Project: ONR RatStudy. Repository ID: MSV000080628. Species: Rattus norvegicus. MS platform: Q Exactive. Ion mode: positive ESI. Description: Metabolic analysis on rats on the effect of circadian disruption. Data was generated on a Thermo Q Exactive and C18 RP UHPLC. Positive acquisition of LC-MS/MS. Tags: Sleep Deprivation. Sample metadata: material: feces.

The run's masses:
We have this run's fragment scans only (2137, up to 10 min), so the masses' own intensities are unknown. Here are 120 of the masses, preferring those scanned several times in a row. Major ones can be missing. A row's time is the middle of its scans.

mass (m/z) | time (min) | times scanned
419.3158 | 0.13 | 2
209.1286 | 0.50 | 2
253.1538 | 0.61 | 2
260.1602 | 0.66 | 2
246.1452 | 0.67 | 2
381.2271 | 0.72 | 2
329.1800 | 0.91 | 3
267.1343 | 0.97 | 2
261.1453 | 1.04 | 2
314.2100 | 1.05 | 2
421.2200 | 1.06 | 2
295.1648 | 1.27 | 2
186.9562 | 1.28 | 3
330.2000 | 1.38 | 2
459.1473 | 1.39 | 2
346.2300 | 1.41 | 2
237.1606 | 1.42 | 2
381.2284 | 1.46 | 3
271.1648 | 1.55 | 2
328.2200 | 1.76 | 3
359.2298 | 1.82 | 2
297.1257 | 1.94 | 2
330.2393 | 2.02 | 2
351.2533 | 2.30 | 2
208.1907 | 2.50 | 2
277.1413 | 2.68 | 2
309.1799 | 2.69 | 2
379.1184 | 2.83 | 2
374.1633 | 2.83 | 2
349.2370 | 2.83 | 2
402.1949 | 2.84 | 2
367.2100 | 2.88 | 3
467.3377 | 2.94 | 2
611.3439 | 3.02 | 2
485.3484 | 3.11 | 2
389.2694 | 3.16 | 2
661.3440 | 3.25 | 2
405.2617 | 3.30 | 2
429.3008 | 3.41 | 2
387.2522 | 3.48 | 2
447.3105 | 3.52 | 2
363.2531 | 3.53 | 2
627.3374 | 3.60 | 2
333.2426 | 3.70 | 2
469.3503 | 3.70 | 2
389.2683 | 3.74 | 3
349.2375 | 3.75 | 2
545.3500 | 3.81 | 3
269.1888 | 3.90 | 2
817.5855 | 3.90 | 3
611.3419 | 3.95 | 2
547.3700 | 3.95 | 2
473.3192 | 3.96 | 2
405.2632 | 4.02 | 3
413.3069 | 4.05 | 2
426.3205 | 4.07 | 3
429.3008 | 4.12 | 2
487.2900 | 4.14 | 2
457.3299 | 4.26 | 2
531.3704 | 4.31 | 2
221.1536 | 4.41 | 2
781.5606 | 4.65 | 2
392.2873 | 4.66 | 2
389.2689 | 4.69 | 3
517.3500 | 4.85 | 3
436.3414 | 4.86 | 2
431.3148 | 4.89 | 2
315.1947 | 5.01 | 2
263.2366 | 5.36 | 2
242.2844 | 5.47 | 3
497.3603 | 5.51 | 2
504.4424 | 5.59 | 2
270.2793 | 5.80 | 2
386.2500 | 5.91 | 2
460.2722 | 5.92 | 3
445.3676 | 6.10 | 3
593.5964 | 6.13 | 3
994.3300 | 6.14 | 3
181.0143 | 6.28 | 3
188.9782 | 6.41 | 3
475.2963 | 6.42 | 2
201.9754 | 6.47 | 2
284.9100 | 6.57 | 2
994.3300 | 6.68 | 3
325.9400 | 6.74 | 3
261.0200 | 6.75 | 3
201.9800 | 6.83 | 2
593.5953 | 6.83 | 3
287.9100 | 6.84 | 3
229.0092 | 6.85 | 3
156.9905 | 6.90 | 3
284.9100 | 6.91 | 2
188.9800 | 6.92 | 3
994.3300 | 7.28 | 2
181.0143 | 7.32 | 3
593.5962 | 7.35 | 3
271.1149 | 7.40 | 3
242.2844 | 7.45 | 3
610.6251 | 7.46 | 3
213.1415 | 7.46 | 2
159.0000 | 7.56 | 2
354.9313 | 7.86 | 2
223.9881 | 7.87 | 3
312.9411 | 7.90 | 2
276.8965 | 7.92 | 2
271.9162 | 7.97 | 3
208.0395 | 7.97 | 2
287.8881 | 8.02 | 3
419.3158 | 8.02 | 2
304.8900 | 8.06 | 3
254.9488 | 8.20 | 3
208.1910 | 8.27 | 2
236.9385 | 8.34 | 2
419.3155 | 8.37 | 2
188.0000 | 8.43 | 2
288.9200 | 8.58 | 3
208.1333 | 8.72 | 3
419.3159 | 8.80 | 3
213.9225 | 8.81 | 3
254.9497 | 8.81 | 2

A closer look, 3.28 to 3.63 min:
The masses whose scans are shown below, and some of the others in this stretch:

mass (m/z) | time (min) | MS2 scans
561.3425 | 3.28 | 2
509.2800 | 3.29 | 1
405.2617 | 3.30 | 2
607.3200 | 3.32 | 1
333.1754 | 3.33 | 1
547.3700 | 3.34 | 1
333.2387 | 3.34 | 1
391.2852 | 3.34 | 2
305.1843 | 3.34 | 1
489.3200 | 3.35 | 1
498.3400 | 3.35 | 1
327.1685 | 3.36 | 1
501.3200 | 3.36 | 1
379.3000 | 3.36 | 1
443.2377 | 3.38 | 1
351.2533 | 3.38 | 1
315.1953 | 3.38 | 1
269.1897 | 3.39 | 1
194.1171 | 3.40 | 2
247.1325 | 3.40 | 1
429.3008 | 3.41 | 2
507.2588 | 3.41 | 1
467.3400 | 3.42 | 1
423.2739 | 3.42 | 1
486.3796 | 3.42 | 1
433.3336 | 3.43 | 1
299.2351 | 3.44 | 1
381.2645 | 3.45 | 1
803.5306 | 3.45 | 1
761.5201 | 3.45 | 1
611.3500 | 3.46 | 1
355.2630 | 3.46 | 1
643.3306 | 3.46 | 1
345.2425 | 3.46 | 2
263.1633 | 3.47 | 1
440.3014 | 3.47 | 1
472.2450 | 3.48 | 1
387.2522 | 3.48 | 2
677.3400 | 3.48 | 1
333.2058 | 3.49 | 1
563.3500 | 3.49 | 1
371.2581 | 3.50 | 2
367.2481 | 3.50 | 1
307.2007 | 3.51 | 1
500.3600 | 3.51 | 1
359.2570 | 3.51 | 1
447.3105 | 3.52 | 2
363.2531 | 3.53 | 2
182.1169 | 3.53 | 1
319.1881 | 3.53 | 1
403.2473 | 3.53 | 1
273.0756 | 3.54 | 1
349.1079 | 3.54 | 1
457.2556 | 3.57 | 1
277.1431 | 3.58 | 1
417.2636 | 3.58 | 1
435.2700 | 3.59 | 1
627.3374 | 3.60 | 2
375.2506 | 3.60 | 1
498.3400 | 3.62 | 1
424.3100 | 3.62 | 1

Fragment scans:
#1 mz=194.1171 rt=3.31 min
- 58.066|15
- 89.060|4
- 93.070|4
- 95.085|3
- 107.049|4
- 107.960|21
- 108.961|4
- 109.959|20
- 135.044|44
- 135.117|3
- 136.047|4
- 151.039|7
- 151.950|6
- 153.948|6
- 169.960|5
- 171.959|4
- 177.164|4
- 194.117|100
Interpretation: C11H16NO2+; most likely C11H15NO2 as [M+H]+. No structure assigned.

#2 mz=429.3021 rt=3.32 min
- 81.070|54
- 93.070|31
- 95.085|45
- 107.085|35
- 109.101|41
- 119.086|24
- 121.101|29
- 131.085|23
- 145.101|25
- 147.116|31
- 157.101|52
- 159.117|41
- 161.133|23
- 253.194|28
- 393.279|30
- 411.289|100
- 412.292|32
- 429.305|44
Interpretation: Precursor loses 2 H2O to 393.279. By mass alone: 161.133 C12H17+, 159.117 C12H15+, 157.101 C12H13+, 147.116 C11H15+, 145.101 C11H13+, 131.085 C10H11+, 121.101 C9H13+, 119.086 C9H11+, 109.101 C8H13+, 107.085 C8H11+, 95.085 C7H11+, 93.070 C7H9+, 81.070 C6H9+.

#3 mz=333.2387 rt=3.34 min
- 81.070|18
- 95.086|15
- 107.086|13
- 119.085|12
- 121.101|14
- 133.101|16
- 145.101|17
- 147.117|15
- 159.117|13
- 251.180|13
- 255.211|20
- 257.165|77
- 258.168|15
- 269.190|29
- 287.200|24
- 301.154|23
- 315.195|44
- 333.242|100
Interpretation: By mass alone: 159.117 C12H15+, 133.101 C10H13+, 121.101 C9H13+, 119.085 C9H11+, 107.086 C8H11+, 95.086 C7H11+, 81.070 C6H9+.

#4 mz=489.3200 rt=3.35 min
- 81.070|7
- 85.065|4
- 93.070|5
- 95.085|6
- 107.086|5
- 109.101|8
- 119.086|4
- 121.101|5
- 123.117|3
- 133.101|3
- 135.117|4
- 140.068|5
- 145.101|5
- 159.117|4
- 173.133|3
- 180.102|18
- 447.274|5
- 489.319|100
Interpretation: Precursor loses C3H6 to 447.274. By mass alone: 173.133 C13H17+, 159.117 C12H15+, 145.101 C11H13+, 135.117 C10H15+, 133.101 C10H13+, 123.117 C9H15+, 121.101 C9H13+, 119.086 C9H11+, 109.101 C8H13+, 107.086 C8H11+, 95.085 C7H11+, 93.070 C7H9+, 81.070 C6H9+.

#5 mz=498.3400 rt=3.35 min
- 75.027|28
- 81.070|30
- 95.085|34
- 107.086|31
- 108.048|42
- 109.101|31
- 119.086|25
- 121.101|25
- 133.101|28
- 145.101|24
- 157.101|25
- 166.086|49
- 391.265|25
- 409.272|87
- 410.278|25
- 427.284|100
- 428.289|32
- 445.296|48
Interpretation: Best ion formula, uncertain: C27H48NO7+. A better scan would help confirm this.
Peak formulas, by exact mass:
  81.070 C6H9+
  95.085 C7H11+
  107.086 C8H11+
  109.101 C8H13+
  119.086 C9H11+
  121.101 C9H13+
  133.101 C10H13+
  145.101 C11H13+
  157.101 C12H13+
  166.086 C9H12NO2+
  409.272 C27H37O3+
  427.284 C27H39O4+
  445.296 C27H41O5+

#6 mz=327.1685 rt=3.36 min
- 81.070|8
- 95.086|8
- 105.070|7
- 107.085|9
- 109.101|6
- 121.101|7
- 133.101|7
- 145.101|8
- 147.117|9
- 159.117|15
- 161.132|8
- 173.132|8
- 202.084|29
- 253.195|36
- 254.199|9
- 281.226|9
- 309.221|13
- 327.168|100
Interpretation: By mass alone: 173.132 C13H17+, 161.132 C12H17+, 159.117 C12H15+, 147.117 C11H15+, 145.101 C11H13+, 133.101 C10H13+, 121.101 C9H13+, 109.101 C8H13+, 107.085 C8H11+, 105.070 C8H9+, 95.086 C7H11+, 81.070 C6H9+.

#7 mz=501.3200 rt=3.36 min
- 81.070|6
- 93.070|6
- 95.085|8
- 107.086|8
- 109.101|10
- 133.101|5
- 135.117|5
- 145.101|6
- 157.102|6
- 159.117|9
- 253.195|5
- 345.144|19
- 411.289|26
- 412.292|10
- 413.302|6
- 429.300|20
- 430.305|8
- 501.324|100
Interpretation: Best ion formula, uncertain: C30H45O6+. This spectrum alone may not be enough to confirm it.
Peak formulas, by exact mass:
  81.070 C6H9+
  93.070 C7H9+
  95.085 C7H11+
  107.086 C8H11+
  109.101 C8H13+
  133.101 C10H13+
  135.117 C10H15+
  145.101 C11H13+
  157.102 C12H13+
  159.117 C12H15+
  253.195 C19H25+
  411.289 C27H39O3+
  413.302 C27H41O3+
  429.300 C27H41O4+
  501.324 C30H45O6+ precursor

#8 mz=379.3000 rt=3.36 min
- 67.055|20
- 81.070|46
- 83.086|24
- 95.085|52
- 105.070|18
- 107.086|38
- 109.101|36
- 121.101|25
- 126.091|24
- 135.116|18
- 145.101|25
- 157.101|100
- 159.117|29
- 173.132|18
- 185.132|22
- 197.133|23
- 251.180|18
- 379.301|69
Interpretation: Ion formula C27H39O+; adduct and structure open. Likely class: Steroids and steroid derivatives.
Peak formulas, by exact mass:
  67.055 C5H7+
  81.070 C6H9+
  83.086 C6H11+
  95.085 C7H11+
  105.070 C8H9+
  107.086 C8H11+
  109.101 C8H13+
  121.101 C9H13+
  135.116 C10H15+
  145.101 C11H13+
  157.101 C12H13+
  159.117 C12H15+
  173.132 C13H17+
  185.132 C14H17+
  197.133 C15H17+
  251.180 C19H23+
  379.301 C27H39O+ precursor

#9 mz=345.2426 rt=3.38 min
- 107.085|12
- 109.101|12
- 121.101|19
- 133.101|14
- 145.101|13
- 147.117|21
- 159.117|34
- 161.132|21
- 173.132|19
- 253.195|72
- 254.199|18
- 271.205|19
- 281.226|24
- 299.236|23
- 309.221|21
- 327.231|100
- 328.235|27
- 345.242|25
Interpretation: Ion formula C22H33O3+; adduct and structure open.
Peak formulas, by exact mass:
  107.085 C8H11+
  109.101 C8H13+
  121.101 C9H13+
  133.101 C10H13+
  145.101 C11H13+
  147.117 C11H15+
  159.117 C12H15+
  161.132 C12H17+
  173.132 C13H17+
  253.195 C19H25+
  271.205 C19H27O+
  281.226 C21H29+
  299.236 C21H31O+
  309.221 C22H29O+
  327.231 C22H31O2+
  345.242 C22H33O3+ precursor

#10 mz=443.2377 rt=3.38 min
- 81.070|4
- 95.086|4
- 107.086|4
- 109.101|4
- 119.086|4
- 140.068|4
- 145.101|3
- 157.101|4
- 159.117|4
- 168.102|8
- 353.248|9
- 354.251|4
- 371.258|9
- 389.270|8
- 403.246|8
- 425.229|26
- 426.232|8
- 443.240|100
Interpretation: C24H36NaO6+; most likely C24H36O6 as [M+Na]+. No structure assigned.
Peak formulas, by exact mass:
  81.070 C6H9+
  95.086 C7H11+
  107.086 C8H11+
  109.101 C8H13+
  119.086 C9H11+
  145.101 C11H13+
  157.101 C12H13+
  159.117 C12H15+
  425.229 C24H34NaO5+
  443.240 C24H36NaO6+ precursor

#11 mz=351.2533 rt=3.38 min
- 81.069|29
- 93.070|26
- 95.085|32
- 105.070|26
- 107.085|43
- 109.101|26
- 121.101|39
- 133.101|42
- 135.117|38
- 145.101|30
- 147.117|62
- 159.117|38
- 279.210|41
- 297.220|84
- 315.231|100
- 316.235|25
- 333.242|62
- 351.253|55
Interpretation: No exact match. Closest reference: aphidicolin, CC1(CO)C(O)CCC2(C)C1CCC1CC3CC12CCC3(O)CO ([M+H-H2O]+ 321.2424), shifted by +30.0106 (+CH2O). Ion formula C21H35O4+. The link is tentative.
Peak formulas, by exact mass:
  81.069 C6H9+
  93.070 C7H9+
  95.085 C7H11+
  105.070 C8H9+
  107.085 C8H11+
  109.101 C8H13+
  121.101 C9H13+
  133.101 C10H13+
  135.117 C10H15+
  145.101 C11H13+
  147.117 C11H15+
  159.117 C12H15+
  297.220 C21H29O+
  315.231 C21H31O2+
  333.242 C21H33O3+
  351.253 C21H35O4+ precursor

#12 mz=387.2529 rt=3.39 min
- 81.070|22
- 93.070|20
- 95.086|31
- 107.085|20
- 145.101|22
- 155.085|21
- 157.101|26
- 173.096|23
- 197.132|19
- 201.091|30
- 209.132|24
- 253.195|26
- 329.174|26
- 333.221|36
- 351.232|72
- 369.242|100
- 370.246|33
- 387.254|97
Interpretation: Ion formula C24H35O4+; adduct and structure open.
Peak formulas, by exact mass:
  81.070 C6H9+
  93.070 C7H9+
  95.086 C7H11+
  107.085 C8H11+
  145.101 C11H13+
  155.085 C12H11+
  157.101 C12H13+
  173.096 C12H13O+
  197.132 C15H17+
  201.091 C13H13O2+
  209.132 C16H17+
  253.195 C19H25+
  329.174 C20H25O4+
  333.221 C24H29O+
  351.232 C24H31O2+
  369.242 C24H33O3+
  387.254 C24H35O4+ precursor

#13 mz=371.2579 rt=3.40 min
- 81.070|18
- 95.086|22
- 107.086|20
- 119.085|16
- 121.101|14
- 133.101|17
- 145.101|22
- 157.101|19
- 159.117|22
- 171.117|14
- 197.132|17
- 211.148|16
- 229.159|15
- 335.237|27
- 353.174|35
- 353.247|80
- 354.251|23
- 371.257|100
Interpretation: C24H35O3+; most likely C24H38O5 as [M+H-2H2O]+. No structure assigned.
Ranked candidates for C24H38O5 [M+H-2H2O]+:
  CC(CCC(=O)O)C1CCC2C3C(=CC(O)C12C)C1(C)CCC(O)CC1CC3O (0.08)
  CC(CCC(=O)O)C1CCC2C3C(=O)C(O)C4CC(O)CCC4(C)C3CCC12C (0.06)
  CC(CCC(=O)O)C1CCC2C3C(O)CC4CC(O)CCC4(C)C3C(=O)CC12C (0.04)
  none of these (0.82)
Peak formulas, by exact mass:
  81.070 C6H9+
  95.086 C7H11+
  107.086 C8H11+
  119.085 C9H11+
  121.101 C9H13+
  133.101 C10H13+
  145.101 C11H13+
  157.101 C12H13+
  159.117 C12H15+
  171.117 C13H15+
  197.132 C15H17+
  211.148 C16H19+
  229.159 C16H21O+
  335.237 C24H31O+
  353.247 C24H33O2+
  371.257 C24H35O3+ precursor

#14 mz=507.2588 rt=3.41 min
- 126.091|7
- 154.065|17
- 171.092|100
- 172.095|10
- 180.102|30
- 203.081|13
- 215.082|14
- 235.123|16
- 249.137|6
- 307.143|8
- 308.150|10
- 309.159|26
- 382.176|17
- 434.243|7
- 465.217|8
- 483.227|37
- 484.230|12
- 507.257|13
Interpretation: Best ion formula, uncertain: C28H35N4O5+.
Peak formulas, by exact mass:
  126.091 C7H12NO+
  154.065 C11H8N+
  171.092 C11H11N2+
  180.102 C10H14NO2+
  203.081 C11H11N2O2+
  215.082 C12H11N2O2+
  235.123 C16H15N2+
  249.137 C17H17N2+
  307.143 C19H19N2O2+
  308.150 C16H22NO5+
  309.159 C19H21N2O2+
  382.176 C21H24N3O4+
  434.243 C26H32N3O3+
  507.257 C28H35N4O5+ precursor

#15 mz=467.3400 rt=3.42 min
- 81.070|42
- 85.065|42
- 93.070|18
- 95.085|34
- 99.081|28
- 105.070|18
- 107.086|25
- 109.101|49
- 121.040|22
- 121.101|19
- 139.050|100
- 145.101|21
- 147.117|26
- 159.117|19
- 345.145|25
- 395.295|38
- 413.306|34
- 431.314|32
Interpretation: Best ion formula, uncertain: C27H47O6+.
Peak formulas, by exact mass:
  81.070 C6H9+
  85.065 C5H9O+
  93.070 C7H9+
  95.085 C7H11+
  99.081 C6H11O+
  105.070 C8H9+
  107.086 C8H11+
  109.101 C8H13+
  121.101 C9H13+
  145.101 C11H13+
  147.117 C11H15+
  159.117 C12H15+
  395.295 C27H39O2+
  413.306 C27H41O3+
  431.314 C27H43O4+

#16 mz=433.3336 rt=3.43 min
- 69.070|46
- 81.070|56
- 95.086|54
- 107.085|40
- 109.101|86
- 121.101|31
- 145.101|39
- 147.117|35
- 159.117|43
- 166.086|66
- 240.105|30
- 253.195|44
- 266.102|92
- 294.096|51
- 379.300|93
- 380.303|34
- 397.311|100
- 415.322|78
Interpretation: Ion formula C27H45O4+; adduct and structure open.
Ranked candidates for C27H44O4 [M+H]+:
  Calcitetrol, C=C1C(=CC=C2CCCC3(C)C2CCC3C(C)CCC(O)C(C)(C)O)CC(O)CC1O (0.11)
  CC1=C(CCC(C)CO)OC2CC3C4CCC5CC(O)C(O)CC5(C)C4CCC3(C)C12 (0.05)
  none of these (0.84)
Peak formulas, by exact mass:
  69.070 C5H9+
  81.070 C6H9+
  95.086 C7H11+
  107.085 C8H11+
  109.101 C8H13+
  121.101 C9H13+
  145.101 C11H13+
  147.117 C11H15+
  159.117 C12H15+
  379.300 C27H39O+
  397.311 C27H41O2+
  415.322 C27H43O3+

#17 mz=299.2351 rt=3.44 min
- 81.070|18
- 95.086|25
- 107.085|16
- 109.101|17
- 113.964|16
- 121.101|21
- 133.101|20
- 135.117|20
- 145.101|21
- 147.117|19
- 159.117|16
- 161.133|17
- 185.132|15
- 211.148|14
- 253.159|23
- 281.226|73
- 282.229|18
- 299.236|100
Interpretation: Ion formula C21H31O+; adduct and structure open. Likely class: Steroids and steroid derivatives.
Peak formulas, by exact mass:
  81.070 C6H9+
  95.086 C7H11+
  107.085 C8H11+
  109.101 C8H13+
  121.101 C9H13+
  133.101 C10H13+
  135.117 C10H15+
  145.101 C11H13+
  147.117 C11H15+
  159.117 C12H15+
  161.133 C12H17+
  185.132 C14H17+
  211.148 C16H19+
  281.226 C21H29+
  299.236 C21H31O+ precursor

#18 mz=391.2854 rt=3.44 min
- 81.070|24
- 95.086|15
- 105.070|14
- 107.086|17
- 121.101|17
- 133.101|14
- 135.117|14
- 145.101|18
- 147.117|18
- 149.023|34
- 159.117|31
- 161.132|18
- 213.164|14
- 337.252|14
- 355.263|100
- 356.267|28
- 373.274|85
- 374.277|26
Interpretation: Ion formula C24H39O4+; adduct and structure open. Likely class: Steroids and steroid derivatives.
Peak formulas, by exact mass:
  81.070 C6H9+
  95.086 C7H11+
  105.070 C8H9+
  107.086 C8H11+
  121.101 C9H13+
  133.101 C10H13+
  135.117 C10H15+
  145.101 C11H13+
  147.117 C11H15+
  149.023 C8H5O3+
  159.117 C12H15+
  161.132 C12H17+
  213.164 C16H21+
  337.252 C24H33O+
  355.263 C24H35O2+
  373.274 C24H37O3+

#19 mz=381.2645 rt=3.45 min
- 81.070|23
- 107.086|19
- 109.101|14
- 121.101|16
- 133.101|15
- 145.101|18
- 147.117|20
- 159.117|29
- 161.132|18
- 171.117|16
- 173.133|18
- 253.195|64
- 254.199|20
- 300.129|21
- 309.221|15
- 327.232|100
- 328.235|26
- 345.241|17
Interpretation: C22H37O5+; most likely C22H36O5 as [M+H]+. No structure assigned.
Ranked candidates for C22H36O5 [M+H]+:
  Dinorhyocholic acid, CC(C(=O)O)C1CCC2C3C(O)C(O)C4CC(O)CCC4(C)C3CCC12C (0.29)
  Dinoravicholic acid, CC(C(=O)O)C1C(O)CC2C3C(O)CC4CC(O)CCC4(C)C3CCC21C (0.07)
  none of these (0.64)
Peak formulas, by exact mass:
  81.070 C6H9+
  107.086 C8H11+
  109.101 C8H13+
  121.101 C9H13+
  133.101 C10H13+
  145.101 C11H13+
  147.117 C11H15+
  159.117 C12H15+
  161.132 C12H17+
  171.117 C13H15+
  173.133 C13H17+
  253.195 C19H25+
  309.221 C22H29O+
  327.232 C22H31O2+
  345.241 C22H33O3+

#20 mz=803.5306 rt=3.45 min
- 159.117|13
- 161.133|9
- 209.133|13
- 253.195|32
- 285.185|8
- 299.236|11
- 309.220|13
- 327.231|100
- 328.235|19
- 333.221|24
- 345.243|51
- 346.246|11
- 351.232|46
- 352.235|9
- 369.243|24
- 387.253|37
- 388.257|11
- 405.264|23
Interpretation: By mass alone: 161.133 C12H17+, 159.117 C12H15+.

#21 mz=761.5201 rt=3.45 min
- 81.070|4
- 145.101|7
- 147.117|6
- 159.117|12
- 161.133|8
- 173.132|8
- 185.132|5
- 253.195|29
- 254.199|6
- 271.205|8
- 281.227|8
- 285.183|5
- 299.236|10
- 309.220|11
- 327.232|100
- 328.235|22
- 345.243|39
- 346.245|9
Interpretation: Comes out with scan 19, and the two masses fit one molecule, C22H36O5, as [M+H]+ there and [2M+H]+ here. The ion is then C44H73O10+.
Peak formulas, by exact mass:
  81.070 C6H9+
  145.101 C11H13+
  147.117 C11H15+
  159.117 C12H15+
  161.133 C12H17+
  173.132 C13H17+
  185.132 C14H17+
  253.195 C19H25+
  271.205 C19H27O+
  281.227 C21H29+
  285.183 C19H25O2+
  299.236 C21H31O+
  309.220 C22H29O+
  327.232 C22H31O2+
  345.243 C22H33O3+

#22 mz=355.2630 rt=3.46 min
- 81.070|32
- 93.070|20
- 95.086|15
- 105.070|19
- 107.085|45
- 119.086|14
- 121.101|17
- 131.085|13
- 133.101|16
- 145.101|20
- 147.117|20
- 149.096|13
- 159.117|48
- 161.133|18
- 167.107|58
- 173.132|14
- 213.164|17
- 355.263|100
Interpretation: Ion formula C24H35O2+; adduct and structure open. Possibly formed in the source.
Peak formulas, by exact mass:
  81.070 C6H9+
  93.070 C7H9+
  95.086 C7H11+
  105.070 C8H9+
  107.085 C8H11+
  119.086 C9H11+
  121.101 C9H13+
  131.085 C10H11+
  133.101 C10H13+
  145.101 C11H13+
  147.117 C11H15+
  149.096 C10H13O+
  159.117 C12H15+
  161.133 C12H17+
  167.107 C10H15O2+
  173.132 C13H17+
  213.164 C16H21+
  355.263 C24H35O2+ precursor

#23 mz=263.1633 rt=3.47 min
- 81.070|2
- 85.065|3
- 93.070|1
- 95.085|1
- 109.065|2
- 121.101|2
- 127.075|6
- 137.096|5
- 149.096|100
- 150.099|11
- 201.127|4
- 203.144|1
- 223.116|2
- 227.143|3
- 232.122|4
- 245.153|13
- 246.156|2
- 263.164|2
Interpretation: Ion formula C16H23O3+; adduct and structure open.
Peak formulas, by exact mass:
  127.075 C7H11O2+
  137.096 C9H13O+
  149.096 C10H13O+
  201.127 C14H17O+
  245.153 C16H21O2+
  263.164 C16H23O3+ precursor

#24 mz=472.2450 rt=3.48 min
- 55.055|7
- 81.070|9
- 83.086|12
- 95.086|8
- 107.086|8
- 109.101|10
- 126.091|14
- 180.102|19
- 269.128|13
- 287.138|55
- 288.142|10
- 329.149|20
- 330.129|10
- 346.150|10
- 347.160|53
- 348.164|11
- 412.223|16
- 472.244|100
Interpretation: Best ion formula, uncertain: C25H34N3O6+.
Peak formulas, by exact mass:
  55.055 C4H7+
  81.070 C6H9+
  83.086 C6H11+
  95.086 C7H11+
  107.086 C8H11+
  109.101 C8H13+
  126.091 C7H12NO+
  180.102 C10H14NO2+
  269.128 C16H17N2O2+
  287.138 C16H19N2O3+
  329.149 C18H21N2O4+
  346.150 C18H22N2O5+•
  347.160 C18H23N2O5+
  412.223 C23H30N3O4+
  472.244 C25H34N3O6+ precursor

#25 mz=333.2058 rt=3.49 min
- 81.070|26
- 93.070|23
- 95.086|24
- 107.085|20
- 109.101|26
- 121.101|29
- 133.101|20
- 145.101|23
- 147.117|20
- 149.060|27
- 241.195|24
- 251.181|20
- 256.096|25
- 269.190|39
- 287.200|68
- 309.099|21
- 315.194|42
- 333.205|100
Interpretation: Ion formula C20H29O4+; adduct and structure open.
Peak formulas, by exact mass:
  81.070 C6H9+
  93.070 C7H9+
  95.086 C7H11+
  107.085 C8H11+
  109.101 C8H13+
  121.101 C9H13+
  133.101 C10H13+
  145.101 C11H13+
  147.117 C11H15+
  149.060 C9H9O2+
  241.195 C18H25+
  251.181 C19H23+
  269.190 C19H25O+
  287.200 C19H27O2+
  315.194 C20H27O3+
  333.205 C20H29O4+ precursor

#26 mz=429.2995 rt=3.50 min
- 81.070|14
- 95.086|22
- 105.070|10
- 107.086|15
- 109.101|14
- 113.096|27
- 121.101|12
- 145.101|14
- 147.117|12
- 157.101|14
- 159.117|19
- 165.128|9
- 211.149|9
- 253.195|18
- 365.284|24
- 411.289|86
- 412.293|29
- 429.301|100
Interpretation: Ion formula C27H41O4+; adduct and structure open.
Peak formulas, by exact mass:
  81.070 C6H9+
  95.086 C7H11+
  105.070 C8H9+
  107.086 C8H11+
  109.101 C8H13+
  113.096 C7H13O+
  121.101 C9H13+
  145.101 C11H13+
  147.117 C11H15+
  157.101 C12H13+
  159.117 C12H15+
  165.128 C11H17O+
  211.149 C16H19+
  253.195 C19H25+
  365.284 C26H37O+
  411.289 C27H39O3+
  429.301 C27H41O4+ precursor

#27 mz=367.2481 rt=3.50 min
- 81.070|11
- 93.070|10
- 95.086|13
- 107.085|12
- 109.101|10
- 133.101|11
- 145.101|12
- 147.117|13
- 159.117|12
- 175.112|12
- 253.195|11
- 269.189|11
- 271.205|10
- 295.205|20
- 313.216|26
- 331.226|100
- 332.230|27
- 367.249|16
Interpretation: Level 3: related to the [M+H-H2O]+ ion of aphidicolin, CC1(CO)C(O)CCC2(C)C1CCC1CC3CC12CCC3(O)CO, with +CH2O2 (+46.0055 Da). Ion formula C21H35O5+. The formula is firmer than the structure.
Peak formulas, by exact mass:
  81.070 C6H9+
  93.070 C7H9+
  95.086 C7H11+
  107.085 C8H11+
  109.101 C8H13+
  133.101 C10H13+
  145.101 C11H13+
  147.117 C11H15+
  159.117 C12H15+
  175.112 C12H15O+
  313.216 C21H29O2+
  331.226 C21H31O3+
  367.249 C21H35O5+ precursor

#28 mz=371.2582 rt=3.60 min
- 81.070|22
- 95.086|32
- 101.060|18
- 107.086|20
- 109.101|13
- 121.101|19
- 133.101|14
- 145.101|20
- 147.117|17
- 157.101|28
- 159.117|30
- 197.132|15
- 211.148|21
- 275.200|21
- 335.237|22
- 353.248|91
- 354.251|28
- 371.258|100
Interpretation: Ion formula C24H35O3+; adduct and structure open. Likely class: Steroids and steroid derivatives.
Peak formulas, by exact mass:
  81.070 C6H9+
  95.086 C7H11+
  101.060 C5H9O2+
  107.086 C8H11+
  109.101 C8H13+
  121.101 C9H13+
  133.101 C10H13+
  145.101 C11H13+
  147.117 C11H15+
  157.101 C12H13+
  159.117 C12H15+
  197.132 C15H17+
  211.148 C16H19+
  275.200 C18H27O2+
  335.237 C24H31O+
  353.248 C24H33O2+
  371.258 C24H35O3+ precursor

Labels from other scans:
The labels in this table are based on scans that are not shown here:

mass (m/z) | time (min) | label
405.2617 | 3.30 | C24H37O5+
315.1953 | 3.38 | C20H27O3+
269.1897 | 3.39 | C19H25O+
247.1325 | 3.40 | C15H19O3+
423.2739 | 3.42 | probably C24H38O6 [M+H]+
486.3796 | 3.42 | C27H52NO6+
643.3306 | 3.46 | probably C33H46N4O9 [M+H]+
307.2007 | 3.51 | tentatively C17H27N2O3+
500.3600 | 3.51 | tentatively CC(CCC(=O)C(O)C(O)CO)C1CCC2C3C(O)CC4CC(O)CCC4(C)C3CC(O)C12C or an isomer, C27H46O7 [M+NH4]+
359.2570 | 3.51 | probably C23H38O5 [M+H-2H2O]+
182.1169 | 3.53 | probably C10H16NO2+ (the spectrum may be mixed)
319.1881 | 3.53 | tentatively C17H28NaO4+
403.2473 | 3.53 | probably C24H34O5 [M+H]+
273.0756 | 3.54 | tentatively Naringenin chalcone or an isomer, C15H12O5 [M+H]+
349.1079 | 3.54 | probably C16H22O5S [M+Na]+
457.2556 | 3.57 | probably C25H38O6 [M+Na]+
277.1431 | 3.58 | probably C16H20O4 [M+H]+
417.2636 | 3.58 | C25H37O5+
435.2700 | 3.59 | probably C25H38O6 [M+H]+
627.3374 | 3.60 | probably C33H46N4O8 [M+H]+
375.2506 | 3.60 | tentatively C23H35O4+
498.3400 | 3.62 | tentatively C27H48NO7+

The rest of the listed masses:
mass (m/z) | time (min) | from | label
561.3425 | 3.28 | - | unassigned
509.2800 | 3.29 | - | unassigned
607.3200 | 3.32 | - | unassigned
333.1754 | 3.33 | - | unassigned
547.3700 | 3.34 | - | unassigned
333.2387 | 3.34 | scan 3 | unassigned
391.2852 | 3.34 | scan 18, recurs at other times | C24H39O4+ (perhaps background, or a peak's tail)
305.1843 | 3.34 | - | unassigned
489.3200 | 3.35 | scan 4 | unassigned
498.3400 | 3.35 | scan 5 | tentatively C27H48NO7+
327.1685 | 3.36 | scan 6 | unassigned
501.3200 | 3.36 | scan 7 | tentatively C30H45O6+
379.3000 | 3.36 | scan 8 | C27H39O+
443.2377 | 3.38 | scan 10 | probably C24H36O6 [M+Na]+
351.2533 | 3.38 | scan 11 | C21H35O4+
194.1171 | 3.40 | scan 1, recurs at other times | probably C11H15NO2 [M+H]+ (perhaps background, or a peak's tail)
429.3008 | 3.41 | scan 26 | C27H41O4+
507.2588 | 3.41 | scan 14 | tentatively C28H35N4O5+
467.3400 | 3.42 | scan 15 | tentatively C27H47O6+
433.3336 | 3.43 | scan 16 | C27H45O4+
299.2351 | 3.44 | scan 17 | C21H31O+
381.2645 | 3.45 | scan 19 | probably C22H36O5 [M+H]+
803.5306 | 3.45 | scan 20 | unassigned
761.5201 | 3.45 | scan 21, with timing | probably [2M+H]+ of the molecule that gives 381.2645 (C22H36O5)
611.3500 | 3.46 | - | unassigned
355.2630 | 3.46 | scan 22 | C24H35O2+
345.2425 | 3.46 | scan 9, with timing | probably [M+H-2H2O]+ of the molecule that gives 381.2645 (C22H36O5)
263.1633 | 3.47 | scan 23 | C16H23O3+
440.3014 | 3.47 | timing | probably [M+NH4]+ of the molecule that gives 423.2739 (C24H38O6)
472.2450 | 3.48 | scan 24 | tentatively C25H34N3O6+
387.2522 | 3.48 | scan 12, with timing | probably [M+H-2H2O]+ of the molecule that gives 423.2739 (C24H38O6)
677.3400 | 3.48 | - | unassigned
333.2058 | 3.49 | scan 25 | C20H29O4+
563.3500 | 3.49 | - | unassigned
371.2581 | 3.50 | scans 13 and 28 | probably C24H38O5 [M+H-2H2O]+
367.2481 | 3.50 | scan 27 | C21H35O5+
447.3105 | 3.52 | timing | probably [M+H-2H2O]+ of the molecule that gives 500.3600 (C27H46O7)
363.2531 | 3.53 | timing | probably [M+H-H2O]+ of the molecule that gives 381.2645 (C22H36O5)
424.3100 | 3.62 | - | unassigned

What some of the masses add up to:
- At 3.42 min, 3 masses probably come from one molecule, C24H38O6: 423.2739 [M+H]+, 440.3014 [M+NH4]+ and 387.2522 [M+H-2H2O]+.
- At 3.45 min, 4 masses probably come from one molecule, C22H36O5: 381.2645 [M+H]+, 363.2531 [M+H-H2O]+, 345.2425 [M+H-2H2O]+ and 761.5201 [2M+H]+.
- At 3.51 min, 2 masses probably come from one molecule, tentatively CC(CCC(=O)C(O)C(O)CO)C1CCC2C3C(O)CC4CC(O)CCC4(C)C3CC(O)C12C or an isomer (C27H46O7): 500.3600 [M+NH4]+ and 447.3105 [M+H-2H2O]+.